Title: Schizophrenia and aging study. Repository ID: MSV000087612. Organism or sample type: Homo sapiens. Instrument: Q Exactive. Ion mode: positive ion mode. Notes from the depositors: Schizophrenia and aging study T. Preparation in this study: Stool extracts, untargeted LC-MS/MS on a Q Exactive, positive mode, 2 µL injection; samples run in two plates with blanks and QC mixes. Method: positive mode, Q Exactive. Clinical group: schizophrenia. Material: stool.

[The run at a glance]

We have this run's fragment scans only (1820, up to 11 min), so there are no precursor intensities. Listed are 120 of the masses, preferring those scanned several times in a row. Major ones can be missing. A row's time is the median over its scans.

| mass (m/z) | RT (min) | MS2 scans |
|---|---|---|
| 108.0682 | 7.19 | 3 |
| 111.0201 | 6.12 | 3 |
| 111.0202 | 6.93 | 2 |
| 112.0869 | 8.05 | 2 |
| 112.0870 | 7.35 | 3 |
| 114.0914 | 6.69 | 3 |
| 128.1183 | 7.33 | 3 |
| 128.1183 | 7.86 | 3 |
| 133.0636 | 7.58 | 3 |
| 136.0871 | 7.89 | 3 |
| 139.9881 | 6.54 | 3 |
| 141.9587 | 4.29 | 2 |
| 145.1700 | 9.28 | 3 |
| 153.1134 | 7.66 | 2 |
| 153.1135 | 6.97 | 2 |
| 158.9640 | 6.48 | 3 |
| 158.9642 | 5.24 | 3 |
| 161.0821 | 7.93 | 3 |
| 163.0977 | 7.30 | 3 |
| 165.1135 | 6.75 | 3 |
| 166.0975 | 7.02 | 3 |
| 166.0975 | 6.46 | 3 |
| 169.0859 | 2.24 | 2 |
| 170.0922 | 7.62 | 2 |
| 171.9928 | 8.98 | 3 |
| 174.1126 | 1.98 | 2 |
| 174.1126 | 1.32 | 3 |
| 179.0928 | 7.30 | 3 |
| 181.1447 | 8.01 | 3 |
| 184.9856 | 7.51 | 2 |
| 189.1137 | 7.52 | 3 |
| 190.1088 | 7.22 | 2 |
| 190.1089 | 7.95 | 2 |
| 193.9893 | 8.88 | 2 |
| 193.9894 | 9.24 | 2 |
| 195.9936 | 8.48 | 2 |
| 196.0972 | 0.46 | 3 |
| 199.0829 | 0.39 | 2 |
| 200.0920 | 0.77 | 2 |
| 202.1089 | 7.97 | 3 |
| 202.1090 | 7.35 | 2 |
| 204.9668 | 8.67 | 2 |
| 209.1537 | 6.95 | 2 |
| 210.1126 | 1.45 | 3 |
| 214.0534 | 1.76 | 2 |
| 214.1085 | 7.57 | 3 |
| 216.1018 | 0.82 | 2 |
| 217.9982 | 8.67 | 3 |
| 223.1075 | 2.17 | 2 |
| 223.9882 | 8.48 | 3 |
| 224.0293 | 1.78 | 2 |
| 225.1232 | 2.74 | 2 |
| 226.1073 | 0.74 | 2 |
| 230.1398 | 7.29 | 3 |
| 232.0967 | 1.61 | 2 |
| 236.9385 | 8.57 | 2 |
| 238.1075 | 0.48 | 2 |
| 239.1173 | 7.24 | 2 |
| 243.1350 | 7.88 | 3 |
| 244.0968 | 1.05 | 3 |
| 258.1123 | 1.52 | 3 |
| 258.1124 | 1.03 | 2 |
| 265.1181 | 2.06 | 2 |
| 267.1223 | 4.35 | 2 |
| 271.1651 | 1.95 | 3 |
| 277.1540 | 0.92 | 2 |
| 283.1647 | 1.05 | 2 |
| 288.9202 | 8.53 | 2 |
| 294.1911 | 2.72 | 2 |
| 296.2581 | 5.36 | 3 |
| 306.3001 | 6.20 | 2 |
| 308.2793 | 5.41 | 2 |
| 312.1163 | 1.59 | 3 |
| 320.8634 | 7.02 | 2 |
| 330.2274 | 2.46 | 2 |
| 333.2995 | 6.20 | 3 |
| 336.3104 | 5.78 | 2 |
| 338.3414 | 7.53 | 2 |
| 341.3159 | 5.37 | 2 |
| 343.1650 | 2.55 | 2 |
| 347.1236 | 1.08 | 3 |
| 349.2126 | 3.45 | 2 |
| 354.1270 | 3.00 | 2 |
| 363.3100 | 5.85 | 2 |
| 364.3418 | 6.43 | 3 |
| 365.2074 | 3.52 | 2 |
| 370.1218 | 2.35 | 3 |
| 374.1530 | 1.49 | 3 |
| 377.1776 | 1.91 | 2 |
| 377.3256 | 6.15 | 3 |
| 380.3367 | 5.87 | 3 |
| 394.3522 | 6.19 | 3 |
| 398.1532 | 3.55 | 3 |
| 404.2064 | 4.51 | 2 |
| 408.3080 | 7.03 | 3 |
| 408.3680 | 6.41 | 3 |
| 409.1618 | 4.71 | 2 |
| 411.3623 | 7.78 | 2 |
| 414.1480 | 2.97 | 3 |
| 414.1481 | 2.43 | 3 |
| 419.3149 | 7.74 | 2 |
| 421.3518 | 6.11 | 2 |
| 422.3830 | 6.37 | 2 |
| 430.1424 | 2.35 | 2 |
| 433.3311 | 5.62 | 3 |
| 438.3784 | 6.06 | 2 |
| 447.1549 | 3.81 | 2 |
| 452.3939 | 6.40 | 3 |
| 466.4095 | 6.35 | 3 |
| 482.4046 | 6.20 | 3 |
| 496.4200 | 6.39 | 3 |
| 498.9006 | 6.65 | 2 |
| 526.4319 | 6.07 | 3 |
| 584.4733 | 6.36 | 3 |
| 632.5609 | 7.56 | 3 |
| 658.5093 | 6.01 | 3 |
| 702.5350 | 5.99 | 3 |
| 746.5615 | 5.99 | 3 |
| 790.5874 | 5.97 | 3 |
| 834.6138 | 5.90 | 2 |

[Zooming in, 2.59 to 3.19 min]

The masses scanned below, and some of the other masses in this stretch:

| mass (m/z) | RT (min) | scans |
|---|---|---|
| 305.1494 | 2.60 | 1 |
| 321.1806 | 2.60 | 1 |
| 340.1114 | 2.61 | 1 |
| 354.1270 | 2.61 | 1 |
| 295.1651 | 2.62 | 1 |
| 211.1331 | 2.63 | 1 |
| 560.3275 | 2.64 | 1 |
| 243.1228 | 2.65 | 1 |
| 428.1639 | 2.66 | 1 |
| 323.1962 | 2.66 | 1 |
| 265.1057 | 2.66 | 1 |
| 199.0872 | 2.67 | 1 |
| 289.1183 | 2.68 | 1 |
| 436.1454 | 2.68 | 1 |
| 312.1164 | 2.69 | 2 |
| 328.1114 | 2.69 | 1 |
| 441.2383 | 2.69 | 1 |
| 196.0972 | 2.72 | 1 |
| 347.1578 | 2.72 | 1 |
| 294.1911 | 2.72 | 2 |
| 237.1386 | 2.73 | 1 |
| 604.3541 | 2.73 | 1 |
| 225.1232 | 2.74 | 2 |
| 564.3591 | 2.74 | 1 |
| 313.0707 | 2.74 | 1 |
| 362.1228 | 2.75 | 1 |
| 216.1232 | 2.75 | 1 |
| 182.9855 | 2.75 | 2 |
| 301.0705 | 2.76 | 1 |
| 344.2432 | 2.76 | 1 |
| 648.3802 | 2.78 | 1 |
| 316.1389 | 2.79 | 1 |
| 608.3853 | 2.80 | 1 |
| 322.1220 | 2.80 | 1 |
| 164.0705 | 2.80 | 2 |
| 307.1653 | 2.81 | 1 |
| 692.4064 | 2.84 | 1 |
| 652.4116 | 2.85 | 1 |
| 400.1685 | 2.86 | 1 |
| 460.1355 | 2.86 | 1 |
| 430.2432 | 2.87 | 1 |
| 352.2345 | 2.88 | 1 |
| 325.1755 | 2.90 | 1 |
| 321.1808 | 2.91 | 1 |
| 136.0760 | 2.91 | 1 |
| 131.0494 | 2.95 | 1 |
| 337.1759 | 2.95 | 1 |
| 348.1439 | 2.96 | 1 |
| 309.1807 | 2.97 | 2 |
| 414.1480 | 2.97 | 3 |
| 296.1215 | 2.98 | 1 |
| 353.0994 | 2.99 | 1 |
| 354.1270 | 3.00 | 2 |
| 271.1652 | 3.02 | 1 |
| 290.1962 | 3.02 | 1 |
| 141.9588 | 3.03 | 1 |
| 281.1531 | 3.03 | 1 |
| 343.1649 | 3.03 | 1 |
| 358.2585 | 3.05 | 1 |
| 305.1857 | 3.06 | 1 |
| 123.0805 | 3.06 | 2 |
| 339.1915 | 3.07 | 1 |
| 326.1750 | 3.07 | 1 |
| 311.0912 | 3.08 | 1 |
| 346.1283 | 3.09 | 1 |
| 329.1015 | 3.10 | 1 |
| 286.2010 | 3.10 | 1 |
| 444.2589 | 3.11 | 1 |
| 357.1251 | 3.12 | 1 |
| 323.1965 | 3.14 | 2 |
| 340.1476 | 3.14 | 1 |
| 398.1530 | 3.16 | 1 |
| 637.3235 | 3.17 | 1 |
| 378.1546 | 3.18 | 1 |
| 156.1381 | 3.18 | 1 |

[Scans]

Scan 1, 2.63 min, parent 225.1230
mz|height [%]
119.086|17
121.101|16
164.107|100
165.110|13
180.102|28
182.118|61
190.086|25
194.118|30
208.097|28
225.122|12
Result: Ion formula C11H17N2O3+; adduct and structure open.
Annotated peaks: 119.086 = C9H11+ | 121.101 = C9H13+ | 164.107 = C10H14NO+ | 180.102 = C10H14NO2+ | 182.118 = C10H16NO2+ | 190.086 = C11H12NO2+ | 208.097 = C11H14NO3+ | 225.122 = C11H17N2O3+ (precursor)

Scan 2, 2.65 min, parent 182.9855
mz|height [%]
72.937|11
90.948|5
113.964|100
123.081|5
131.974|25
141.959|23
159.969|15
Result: Likely inorganic or metal-containing ion.

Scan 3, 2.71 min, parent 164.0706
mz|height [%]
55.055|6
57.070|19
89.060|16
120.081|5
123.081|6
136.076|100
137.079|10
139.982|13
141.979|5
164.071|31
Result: Ion formula C9H10NO2+; adduct and structure open. A better scan would help confirm this.
Annotated peaks: 55.055 = C4H7+ | 120.081 = C8H10N+ | 136.076 = C8H10NO+ | 164.071 = C9H10NO2+ (precursor)
Possible structures for C9H11NO3 [M+H-H2O]+ (probability): Tyrosine, NC(Cc1ccc(O)cc1)C(=O)O, p=0.13 | other, p=0.87

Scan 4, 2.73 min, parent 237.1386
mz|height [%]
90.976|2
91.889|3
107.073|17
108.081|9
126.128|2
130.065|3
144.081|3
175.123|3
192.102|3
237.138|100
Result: Ion formula C16H17N2+; adduct and structure open.
Annotated peaks: 107.073 = C7H9N+• | 108.081 = C7H10N+ | 130.065 = C9H8N+ | 144.081 = C10H10N+ | 237.138 = C16H17N2+ (precursor)

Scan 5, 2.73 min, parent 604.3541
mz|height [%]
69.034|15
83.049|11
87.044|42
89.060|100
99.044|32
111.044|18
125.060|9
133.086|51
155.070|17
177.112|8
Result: Likely formula C26H50O14 ([M+NH4]+, ion C26H54NO14+).
Annotated peaks: 69.034 = C4H5O+ | 83.049 = C5H7O+ | 87.044 = C4H7O2+ | 89.060 = C4H9O2+ | 99.044 = C5H7O2+ | 111.044 = C6H7O2+ | 125.060 = C7H9O2+ | 133.086 = C6H13O3+ | 155.070 = C8H11O3+ | 177.112 = C8H17O4+

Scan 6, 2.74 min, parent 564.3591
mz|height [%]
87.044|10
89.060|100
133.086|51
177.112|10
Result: C24H50O13, seen as [M+NH4]+. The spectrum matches dodecaethylene glycol, OCCOCCOCCOCCOCCOCCOCCOCCOCCOCCOCCOCCO (MSI level 2). (Organooxygen compounds).
Annotated peaks: 87.044 = C4H7O2+ | 89.060 = C4H9O2+ (piece *CCOCCO) | 133.086 = C6H13O3+ (piece *CCOCCOCCO) | 177.112 = C8H17O4+ (piece *CCOCCOCCOCCO)

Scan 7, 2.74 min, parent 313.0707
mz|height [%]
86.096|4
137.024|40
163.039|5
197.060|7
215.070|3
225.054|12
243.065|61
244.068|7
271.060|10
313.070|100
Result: Likely formula C17H12O6 ([M+H]+, ion C17H13O6+).
Annotated peaks: 137.024 = C7H5O3+ | 163.039 = C9H7O3+ | 197.060 = C13H9O2+ | 215.070 = C13H11O3+ | 225.054 = C14H9O3+ | 243.065 = C14H11O4+ | 271.060 = C15H11O5+ | 313.070 = C17H13O6+ (precursor)
Possible structures for C17H12O6 [M+H]+ (probability): 7,7'-dihydroxy-4,4'-spirobi[3H-chromene]-2,2'-dione, O=C1CC2(CC(=O)Oc3cc(O)ccc32)c2ccc(O)cc2O1, p=0.12 | Antibiotic BE 23372M, O=C1OC(c2ccc(O)c(O)c2)=CC1=Cc1cc(O)cc(O)c1, p=0.03 | other, p=0.85

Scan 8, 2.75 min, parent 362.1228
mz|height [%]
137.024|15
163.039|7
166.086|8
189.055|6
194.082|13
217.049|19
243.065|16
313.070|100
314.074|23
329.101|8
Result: Likely formula C18H16O7 ([M+NH4]+, ion C18H20NO7+).
Annotated peaks: 137.024 = C7H5O3+ | 163.039 = C9H7O3+ | 166.086 = C9H12NO2+ | 189.055 = C11H9O3+ | 194.082 = C10H12NO3+ | 217.049 = C12H9O4+ | 243.065 = C14H11O4+ | 313.070 = C17H13O6+

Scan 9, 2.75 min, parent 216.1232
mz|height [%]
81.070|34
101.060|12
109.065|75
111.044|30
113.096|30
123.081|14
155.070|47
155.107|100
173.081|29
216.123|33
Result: Ion formula C10H18NO4+; adduct and structure open.
Annotated peaks: 81.070 = C6H9+ | 101.060 = C5H9O2+ | 109.065 = C7H9O+ | 111.044 = C6H7O2+ | 113.096 = C7H13O+ | 123.081 = C8H11O+ | 155.070 = C8H11O3+ | 155.107 = C9H15O2+ | 173.081 = C8H13O4+ | 216.123 = C10H18NO4+ (precursor)

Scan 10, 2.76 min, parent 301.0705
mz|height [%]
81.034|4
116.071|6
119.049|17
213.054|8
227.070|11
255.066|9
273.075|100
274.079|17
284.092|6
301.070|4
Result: Ion formula C16H13O6+; adduct and structure open.
Annotated peaks: 81.034 = C5H5O+ | 119.049 = C8H7O+ | 213.054 = C13H9O3+ | 227.070 = C14H11O3+ | 255.066 = C15H11O4+ | 273.075 = C15H13O5+ | 301.070 = C16H13O6+ (precursor)

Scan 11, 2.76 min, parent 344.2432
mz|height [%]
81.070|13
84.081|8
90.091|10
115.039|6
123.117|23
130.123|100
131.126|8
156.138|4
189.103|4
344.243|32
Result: Likely formula C18H33NO5 ([M+H]+, ion C18H34NO5+).
Annotated peaks: 81.070 = C6H9+ | 84.081 = C5H10N+ | 90.091 = C4H12NO+ | 115.039 = C5H7O3+ | 123.117 = C9H15+ | 130.123 = C7H16NO+ | 156.138 = C9H18NO+ | 344.243 = C18H34NO5+ (precursor)

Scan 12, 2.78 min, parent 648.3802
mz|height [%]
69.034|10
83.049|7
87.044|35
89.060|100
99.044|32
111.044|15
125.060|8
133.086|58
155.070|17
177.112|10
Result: Likely formula C28H54O15 ([M+NH4]+, ion C28H58NO15+).
Annotated peaks: 69.034 = C4H5O+ | 83.049 = C5H7O+ | 87.044 = C4H7O2+ | 89.060 = C4H9O2+ | 99.044 = C5H7O2+ | 111.044 = C6H7O2+ | 125.060 = C7H9O2+ | 133.086 = C6H13O3+ | 155.070 = C8H11O3+ | 177.112 = C8H17O4+
Possible structures for C28H54O15 [M+NH4]+ (probability): OCCOCCOCCOCCOCCOCCOC1COC2C(OCCOCCOCCOCCOCCO)COC12 (in silico), p=0.14 | other, p=0.86

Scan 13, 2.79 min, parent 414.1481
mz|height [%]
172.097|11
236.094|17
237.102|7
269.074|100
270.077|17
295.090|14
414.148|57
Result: Likely formula C21H23N3O4S ([M+H]+, ion C21H24N3O4S+). Class: Benzothiazepines.
Annotated peaks: 172.097 = C8H14NO3+ | 237.102 = C15H13N2O+ | 269.074 = C15H13N2OS+ | 295.090 = C17H15N2OS+ | 414.148 = C21H24N3O4S+ (precursor)
Possible structures for C21H23N3O4S [M+H]+ (probability): O=C(O)COCCN1CCN(C2=Nc3ccc(O)cc3Sc3ccccc32)CC1 (in silico), p=0.17 | other, p=0.83

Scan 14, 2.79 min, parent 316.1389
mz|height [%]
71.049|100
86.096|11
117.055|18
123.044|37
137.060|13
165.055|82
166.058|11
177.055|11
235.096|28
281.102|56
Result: Likely formula C14H18O7 ([M+NH4]+, ion C14H22NO7+).
Annotated peaks: 71.049 = C4H7O+ | 117.055 = C5H9O3+ | 123.044 = C7H7O2+ | 137.060 = C8H9O2+ | 165.055 = C9H9O3+ | 235.096 = C13H15O4+ | 281.102 = C14H17O6+

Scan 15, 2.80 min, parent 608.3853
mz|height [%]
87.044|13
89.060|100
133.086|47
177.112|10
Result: Tentative: HO-PEG13-OH (C26H54O14, [M+NH4]+), OCCOCCOCCOCCOCCOCCOCCOCCOCCOCCOCCOCCOCCO, or a close isomer.
Annotated peaks: 87.044 = C4H7O2+ | 89.060 = C4H9O2+ | 133.086 = C6H13O3+ | 177.112 = C8H17O4+

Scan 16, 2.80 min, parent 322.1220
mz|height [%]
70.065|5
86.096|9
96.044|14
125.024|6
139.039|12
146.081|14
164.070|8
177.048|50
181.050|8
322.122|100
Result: Likely formula C15H19N3O3S ([M+H]+, ion C15H20N3O3S+). Class: Diazinanes. A better scan would help confirm this.
Annotated peaks: 70.065 = C4H8N+ | 86.096 = C5H12N+ | 96.044 = C5H6NO+ | 125.024 = C6H5O3+ | 139.039 = C7H7O3+ | 146.081 = C6H12NO3+ | 164.070 = C9H10NO2+ | 177.048 = C9H9N2S+ | 322.122 = C15H20N3O3S+ (precursor)
Possible structures for C15H19N3O3S [M+H]+ (probability): O=C(O)COCCN1CCN(c2nsc3ccccc23)CC1 (in silico), p=0.20 | other, p=0.80

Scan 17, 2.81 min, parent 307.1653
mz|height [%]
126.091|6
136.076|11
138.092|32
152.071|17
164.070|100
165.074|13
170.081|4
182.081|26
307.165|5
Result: Ion formula C16H23N2O4+; adduct and structure open.
Annotated peaks: 126.091 = C7H12NO+ | 136.076 = C8H10NO+ | 138.092 = C8H12NO+ | 152.071 = C8H10NO2+ | 164.070 = C9H10NO2+ | 170.081 = C8H12NO3+ | 182.081 = C9H12NO3+ | 307.165 = C16H23N2O4+ (precursor)

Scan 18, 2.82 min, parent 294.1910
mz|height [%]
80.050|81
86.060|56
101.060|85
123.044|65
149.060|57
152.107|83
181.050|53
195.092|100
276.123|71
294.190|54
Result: Ion formula probably C13H28NO6+. This ion alone may not settle the call.
Annotated peaks: 80.050 = C5H6N+ | 86.060 = C4H8NO+ | 101.060 = C5H9O2+ | 123.044 = C7H7O2+ | 149.060 = C9H9O2+ | 152.107 = C9H14NO+ | 294.190 = C13H28NO6+ (precursor)

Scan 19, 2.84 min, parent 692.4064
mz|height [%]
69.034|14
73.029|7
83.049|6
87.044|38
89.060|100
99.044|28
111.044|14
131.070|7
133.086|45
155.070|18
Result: Likely formula C30H58O16 ([M+NH4]+, ion C30H62NO16+).
Annotated peaks: 69.034 = C4H5O+ | 73.029 = C3H5O2+ | 83.049 = C5H7O+ | 87.044 = C4H7O2+ | 89.060 = C4H9O2+ | 99.044 = C5H7O2+ | 111.044 = C6H7O2+ | 131.070 = C6H11O3+ | 133.086 = C6H13O3+ | 155.070 = C8H11O3+

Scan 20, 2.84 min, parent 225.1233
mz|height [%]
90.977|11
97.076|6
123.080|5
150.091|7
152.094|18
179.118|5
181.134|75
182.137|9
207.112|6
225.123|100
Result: Likely formula C11H16N2O3 ([M+H]+, ion C11H17N2O3+).
Annotated peaks: 97.076 = C5H9N2+ | 123.080 = C8H11O+ | 150.091 = C9H12NO+ | 152.094 = C8H12N2O+• | 179.118 = C10H15N2O+ | 181.134 = C10H17N2O+ | 207.112 = C11H15N2O2+ | 225.123 = C11H17N2O3+ (precursor)

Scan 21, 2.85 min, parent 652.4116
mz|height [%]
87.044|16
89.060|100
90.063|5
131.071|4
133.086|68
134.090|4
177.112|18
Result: C28H58O15, [M+NH4]+: HO-PEG14-OH or an isomer (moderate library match). OCCOCCOCCOCCOCCOCCOCCOCCOCCOCCOCCOCCOCCOCCO.
Annotated peaks: 87.044 = C4H7O2+ | 89.060 = C4H9O2+ | 131.071 = C6H11O3+ | 133.086 = C6H13O3+ | 177.112 = C8H17O4+

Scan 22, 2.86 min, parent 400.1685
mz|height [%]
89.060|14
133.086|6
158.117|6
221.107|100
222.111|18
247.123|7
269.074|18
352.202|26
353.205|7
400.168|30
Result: Tentative: Quetiapine Sulfoxide (C21H25N3O3S, [M+H]+), C(COCCO)N1CCN(C2=Nc3ccccc3[S+]([O-])c3ccccc32)CC1, or a close isomer. Belongs to Benzothiazepines.
Annotated peaks: 158.117 = C8H16NO2+ | 221.107 = C15H13N2+ | 247.123 = C17H15N2+ | 269.074 = C15H13N2OS+ | 352.202 = C21H26N3O2+ | 400.168 = C21H26N3O3S+ (precursor)

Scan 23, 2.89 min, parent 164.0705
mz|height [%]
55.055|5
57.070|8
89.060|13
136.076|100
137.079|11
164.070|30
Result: Ion formula C9H10NO2+; adduct and structure open.
Annotated peaks: 55.055 = C4H7+ | 136.076 = C8H10NO+ | 164.070 = C9H10NO2+ (precursor)

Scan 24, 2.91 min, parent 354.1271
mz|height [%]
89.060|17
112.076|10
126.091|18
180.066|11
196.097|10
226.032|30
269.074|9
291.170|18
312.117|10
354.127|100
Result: Likely formula C19H19N3O2S ([M+H]+, ion C19H20N3O2S+). Class: Benzothiazepines. A better scan would help confirm this.
Annotated peaks: 112.076 = C6H10NO+ | 126.091 = C7H12NO+ | 226.032 = C13H8NOS+ | 269.074 = C15H13N2OS+ | 312.117 = C17H18N3OS+ | 354.127 = C19H20N3O2S+ (precursor)
Possible structures for C19H19N3O2S [M+H]+ (probability): O=C(O)CN1CCN(C2=Nc3ccccc3Sc3ccccc32)CC1 (in silico), p=0.18 | other, p=0.82

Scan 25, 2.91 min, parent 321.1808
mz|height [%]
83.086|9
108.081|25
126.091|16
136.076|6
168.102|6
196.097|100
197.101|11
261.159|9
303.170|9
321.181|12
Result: Ion formula probably C17H25N2O4+.
Annotated peaks: 83.086 = C6H11+ | 108.081 = C7H10N+ | 126.091 = C7H12NO+ | 136.076 = C8H10NO+ | 168.102 = C9H14NO2+ | 196.097 = C10H14NO3+ | 261.159 = C15H21N2O2+ | 303.170 = C17H23N2O3+ | 321.181 = C17H25N2O4+ (precursor)

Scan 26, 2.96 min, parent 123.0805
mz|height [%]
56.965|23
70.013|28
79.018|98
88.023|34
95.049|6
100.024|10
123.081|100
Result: Likely formula C8H10O ([M+H]+, ion C8H11O+).
Annotated peaks: 79.018 = C5H3O+ | 95.049 = C6H7O+ | 123.081 = C8H11O+ (precursor)

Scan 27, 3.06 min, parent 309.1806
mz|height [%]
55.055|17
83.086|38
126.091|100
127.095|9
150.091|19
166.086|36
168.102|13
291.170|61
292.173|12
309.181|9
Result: Ion formula probably C16H25N2O4+. A better scan would help confirm this.
Annotated peaks: 55.055 = C4H7+ | 83.086 = C6H11+ | 126.091 = C7H12NO+ | 150.091 = C9H12NO+ | 166.086 = C9H12NO2+ | 168.102 = C9H14NO2+ | 291.170 = C16H23N2O3+ | 309.181 = C16H25N2O4+ (precursor)

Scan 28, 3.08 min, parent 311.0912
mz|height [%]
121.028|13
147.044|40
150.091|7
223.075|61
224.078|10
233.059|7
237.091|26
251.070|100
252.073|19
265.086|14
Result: Ion formula C18H15O5+; adduct and structure open.
Annotated peaks: 121.028 = C7H5O2+ | 147.044 = C9H7O2+ | 223.075 = C15H11O2+ | 233.059 = C16H9O2+ | 237.091 = C16H13O2+ | 251.070 = C16H11O3+ | 265.086 = C17H13O3+

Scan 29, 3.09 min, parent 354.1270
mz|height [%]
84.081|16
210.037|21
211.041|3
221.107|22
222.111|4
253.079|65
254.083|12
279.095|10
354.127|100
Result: Likely formula C19H19N3O2S ([M+H]+, ion C19H20N3O2S+). Class: Benzothiazepines.
Annotated peaks: 84.081 = C5H10N+ | 210.037 = C13H8NS+ | 221.107 = C15H13N2+ | 253.079 = C15H13N2S+ | 279.095 = C17H15N2S+ | 354.127 = C19H20N3O2S+ (precursor)
Possible structures for C19H19N3O2S [M+H]+ (probability): O=C(O)CN1CCN(C2=Nc3ccccc3Sc3ccccc32)CC1 (in silico), p=0.20 | other, p=0.80

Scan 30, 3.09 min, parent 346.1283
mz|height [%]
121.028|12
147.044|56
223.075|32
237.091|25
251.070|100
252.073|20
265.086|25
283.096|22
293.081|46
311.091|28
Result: Ion formula C18H20NO6+; adduct and structure open.
Annotated peaks: 121.028 = C7H5O2+ | 147.044 = C9H7O2+ | 223.075 = C15H11O2+ | 237.091 = C16H13O2+ | 251.070 = C16H11O3+ | 265.086 = C17H13O3+ | 283.096 = C17H15O4+ | 293.081 = C18H13O4+ | 311.091 = C18H15O5+

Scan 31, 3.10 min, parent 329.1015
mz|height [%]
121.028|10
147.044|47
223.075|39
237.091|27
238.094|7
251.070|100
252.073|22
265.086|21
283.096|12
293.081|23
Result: Ion formula C18H17O6+; adduct and structure open.
Annotated peaks: 121.028 = C7H5O2+ | 147.044 = C9H7O2+ | 223.075 = C15H11O2+ | 237.091 = C16H13O2+ | 251.070 = C16H11O3+ | 265.086 = C17H13O3+ | 283.096 = C17H15O4+ | 293.081 = C18H13O4+

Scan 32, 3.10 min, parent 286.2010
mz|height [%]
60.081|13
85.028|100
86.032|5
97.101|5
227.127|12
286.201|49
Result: Ion formula C15H28NO4+; adduct and structure open. Class: Fatty Acyls.
Annotated peaks: 60.081 = C3H10N+ | 85.028 = C4H5O2+ | 97.101 = C7H13+ | 227.127 = C12H19O4+ | 286.201 = C15H28NO4+ (precursor)

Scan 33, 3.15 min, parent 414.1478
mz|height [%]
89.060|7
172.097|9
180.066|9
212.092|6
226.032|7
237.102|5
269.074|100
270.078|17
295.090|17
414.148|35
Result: Likely formula C21H23N3O4S ([M+H]+, ion C21H24N3O4S+). Class: Benzothiazepines.
Annotated peaks: 172.097 = C8H14NO3+ | 180.066 = C9H10NO3+ | 212.092 = C10H14NO4+ | 226.032 = C13H8NOS+ | 237.102 = C15H13N2O+ | 269.074 = C15H13N2OS+ | 295.090 = C17H15N2OS+ | 414.148 = C21H24N3O4S+ (precursor)
Possible structures for C21H23N3O4S [M+H]+ (probability): O=C(O)COCCN1CCN(C2=Nc3ccc(O)cc3Sc3ccccc32)CC1 (in silico), p=0.17 | other, p=0.83

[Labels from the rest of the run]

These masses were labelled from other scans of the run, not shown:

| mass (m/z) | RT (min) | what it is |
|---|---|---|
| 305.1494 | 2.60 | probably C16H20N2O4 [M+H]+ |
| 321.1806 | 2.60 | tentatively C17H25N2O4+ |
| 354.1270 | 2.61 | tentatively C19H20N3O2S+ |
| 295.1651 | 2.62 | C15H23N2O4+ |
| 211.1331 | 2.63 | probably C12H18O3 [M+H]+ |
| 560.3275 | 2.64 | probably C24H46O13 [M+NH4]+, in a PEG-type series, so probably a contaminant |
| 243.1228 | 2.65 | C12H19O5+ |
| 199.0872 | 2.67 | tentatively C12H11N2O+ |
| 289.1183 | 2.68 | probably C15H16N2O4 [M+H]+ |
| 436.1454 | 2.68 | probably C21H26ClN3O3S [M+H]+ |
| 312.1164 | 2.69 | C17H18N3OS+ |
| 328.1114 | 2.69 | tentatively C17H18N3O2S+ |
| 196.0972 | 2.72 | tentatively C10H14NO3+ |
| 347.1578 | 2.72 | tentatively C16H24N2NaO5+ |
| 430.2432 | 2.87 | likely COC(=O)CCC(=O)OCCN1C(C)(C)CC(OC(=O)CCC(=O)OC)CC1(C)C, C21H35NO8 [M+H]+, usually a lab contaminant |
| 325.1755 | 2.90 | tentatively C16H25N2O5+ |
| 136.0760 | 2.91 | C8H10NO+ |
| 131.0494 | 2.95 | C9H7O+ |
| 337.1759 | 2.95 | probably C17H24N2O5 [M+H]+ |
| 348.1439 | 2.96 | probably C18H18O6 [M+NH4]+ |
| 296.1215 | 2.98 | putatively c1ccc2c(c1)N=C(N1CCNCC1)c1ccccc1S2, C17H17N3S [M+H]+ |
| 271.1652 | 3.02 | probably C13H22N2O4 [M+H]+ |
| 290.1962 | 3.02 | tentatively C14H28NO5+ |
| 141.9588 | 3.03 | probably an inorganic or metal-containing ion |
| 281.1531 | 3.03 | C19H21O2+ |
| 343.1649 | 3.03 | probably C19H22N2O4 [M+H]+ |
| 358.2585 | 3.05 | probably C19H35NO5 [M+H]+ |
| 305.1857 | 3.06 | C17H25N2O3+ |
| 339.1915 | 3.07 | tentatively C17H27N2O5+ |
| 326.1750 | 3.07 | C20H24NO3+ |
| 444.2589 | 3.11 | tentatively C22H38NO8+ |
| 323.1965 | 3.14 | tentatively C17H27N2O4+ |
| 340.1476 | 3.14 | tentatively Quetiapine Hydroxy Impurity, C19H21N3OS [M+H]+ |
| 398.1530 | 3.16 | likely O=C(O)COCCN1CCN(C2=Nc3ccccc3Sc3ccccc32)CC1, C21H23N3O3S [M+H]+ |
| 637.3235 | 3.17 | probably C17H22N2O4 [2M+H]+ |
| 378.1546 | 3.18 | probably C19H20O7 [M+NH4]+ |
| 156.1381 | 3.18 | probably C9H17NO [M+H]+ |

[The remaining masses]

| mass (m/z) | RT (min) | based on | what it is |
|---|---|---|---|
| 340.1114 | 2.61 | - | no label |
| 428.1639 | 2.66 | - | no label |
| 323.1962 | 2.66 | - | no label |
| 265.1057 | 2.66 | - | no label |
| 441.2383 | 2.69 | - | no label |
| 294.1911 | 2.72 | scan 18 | tentatively C13H28NO6+ |
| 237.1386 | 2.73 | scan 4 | C16H17N2+ |
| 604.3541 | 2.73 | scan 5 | probably C26H50O14 [M+NH4]+, in a PEG-type series, so probably a contaminant |
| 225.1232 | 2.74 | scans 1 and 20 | probably C11H16N2O3 [M+H]+ |
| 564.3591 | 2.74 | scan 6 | putatively dodecaethylene glycol, C24H50O13 [M+NH4]+, usually a lab contaminant |
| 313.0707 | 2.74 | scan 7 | probably C17H12O6 [M+H]+ |
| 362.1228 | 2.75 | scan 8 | probably C18H16O7 [M+NH4]+ |
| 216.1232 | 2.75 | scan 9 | C10H18NO4+ |
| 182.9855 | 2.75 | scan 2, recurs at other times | probably an inorganic or metal-containing ion (perhaps background, or a peak's tail) |
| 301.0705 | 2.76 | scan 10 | C16H13O6+ |
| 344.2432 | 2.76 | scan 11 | probably C18H33NO5 [M+H]+ |
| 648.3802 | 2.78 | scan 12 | probably C28H54O15 [M+NH4]+, in a PEG-type series, so probably a contaminant |
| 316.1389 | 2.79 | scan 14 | probably C14H18O7 [M+NH4]+ |
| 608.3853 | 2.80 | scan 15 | tentatively HO-PEG13-OH or an isomer, C26H54O14 [M+NH4]+, usually a lab contaminant |
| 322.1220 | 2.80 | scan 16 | probably C15H19N3O3S [M+H]+ |
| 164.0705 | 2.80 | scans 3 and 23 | probably C9H10NO2+ |
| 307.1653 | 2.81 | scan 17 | C16H23N2O4+ |
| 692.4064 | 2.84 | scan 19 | probably C30H58O16 [M+NH4]+, in a PEG-type series, so probably a contaminant |
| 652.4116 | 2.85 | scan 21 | tentatively HO-PEG14-OH or an isomer, C28H58O15 [M+NH4]+, usually a lab contaminant |
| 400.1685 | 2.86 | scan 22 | tentatively Quetiapine Sulfoxide or an isomer, C21H25N3O3S [M+H]+ |
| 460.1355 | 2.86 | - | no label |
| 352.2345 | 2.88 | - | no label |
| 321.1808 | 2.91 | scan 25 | tentatively C17H25N2O4+ |
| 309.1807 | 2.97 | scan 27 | tentatively C16H25N2O4+ |
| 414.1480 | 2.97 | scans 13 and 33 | probably C21H23N3O4S [M+H]+ |
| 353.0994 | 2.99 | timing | probably [M+Na]+ of the molecule that gives 348.1439 (C18H18O6) |
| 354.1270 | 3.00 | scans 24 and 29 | probably C19H19N3O2S [M+H]+ |
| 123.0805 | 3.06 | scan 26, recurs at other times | probably C8H10O [M+H]+ (perhaps background, or a peak's tail) |
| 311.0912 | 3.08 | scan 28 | C18H15O5+ |
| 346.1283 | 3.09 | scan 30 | C18H20NO6+ |
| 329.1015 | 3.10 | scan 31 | C18H17O6+ |
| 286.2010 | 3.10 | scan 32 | C15H28NO4+ |
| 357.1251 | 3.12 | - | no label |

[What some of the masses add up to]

- At 2.96 min, 2 masses probably come from one molecule, C18H18O6: 348.1439 [M+NH4]+ and 353.0994 [M+Na]+.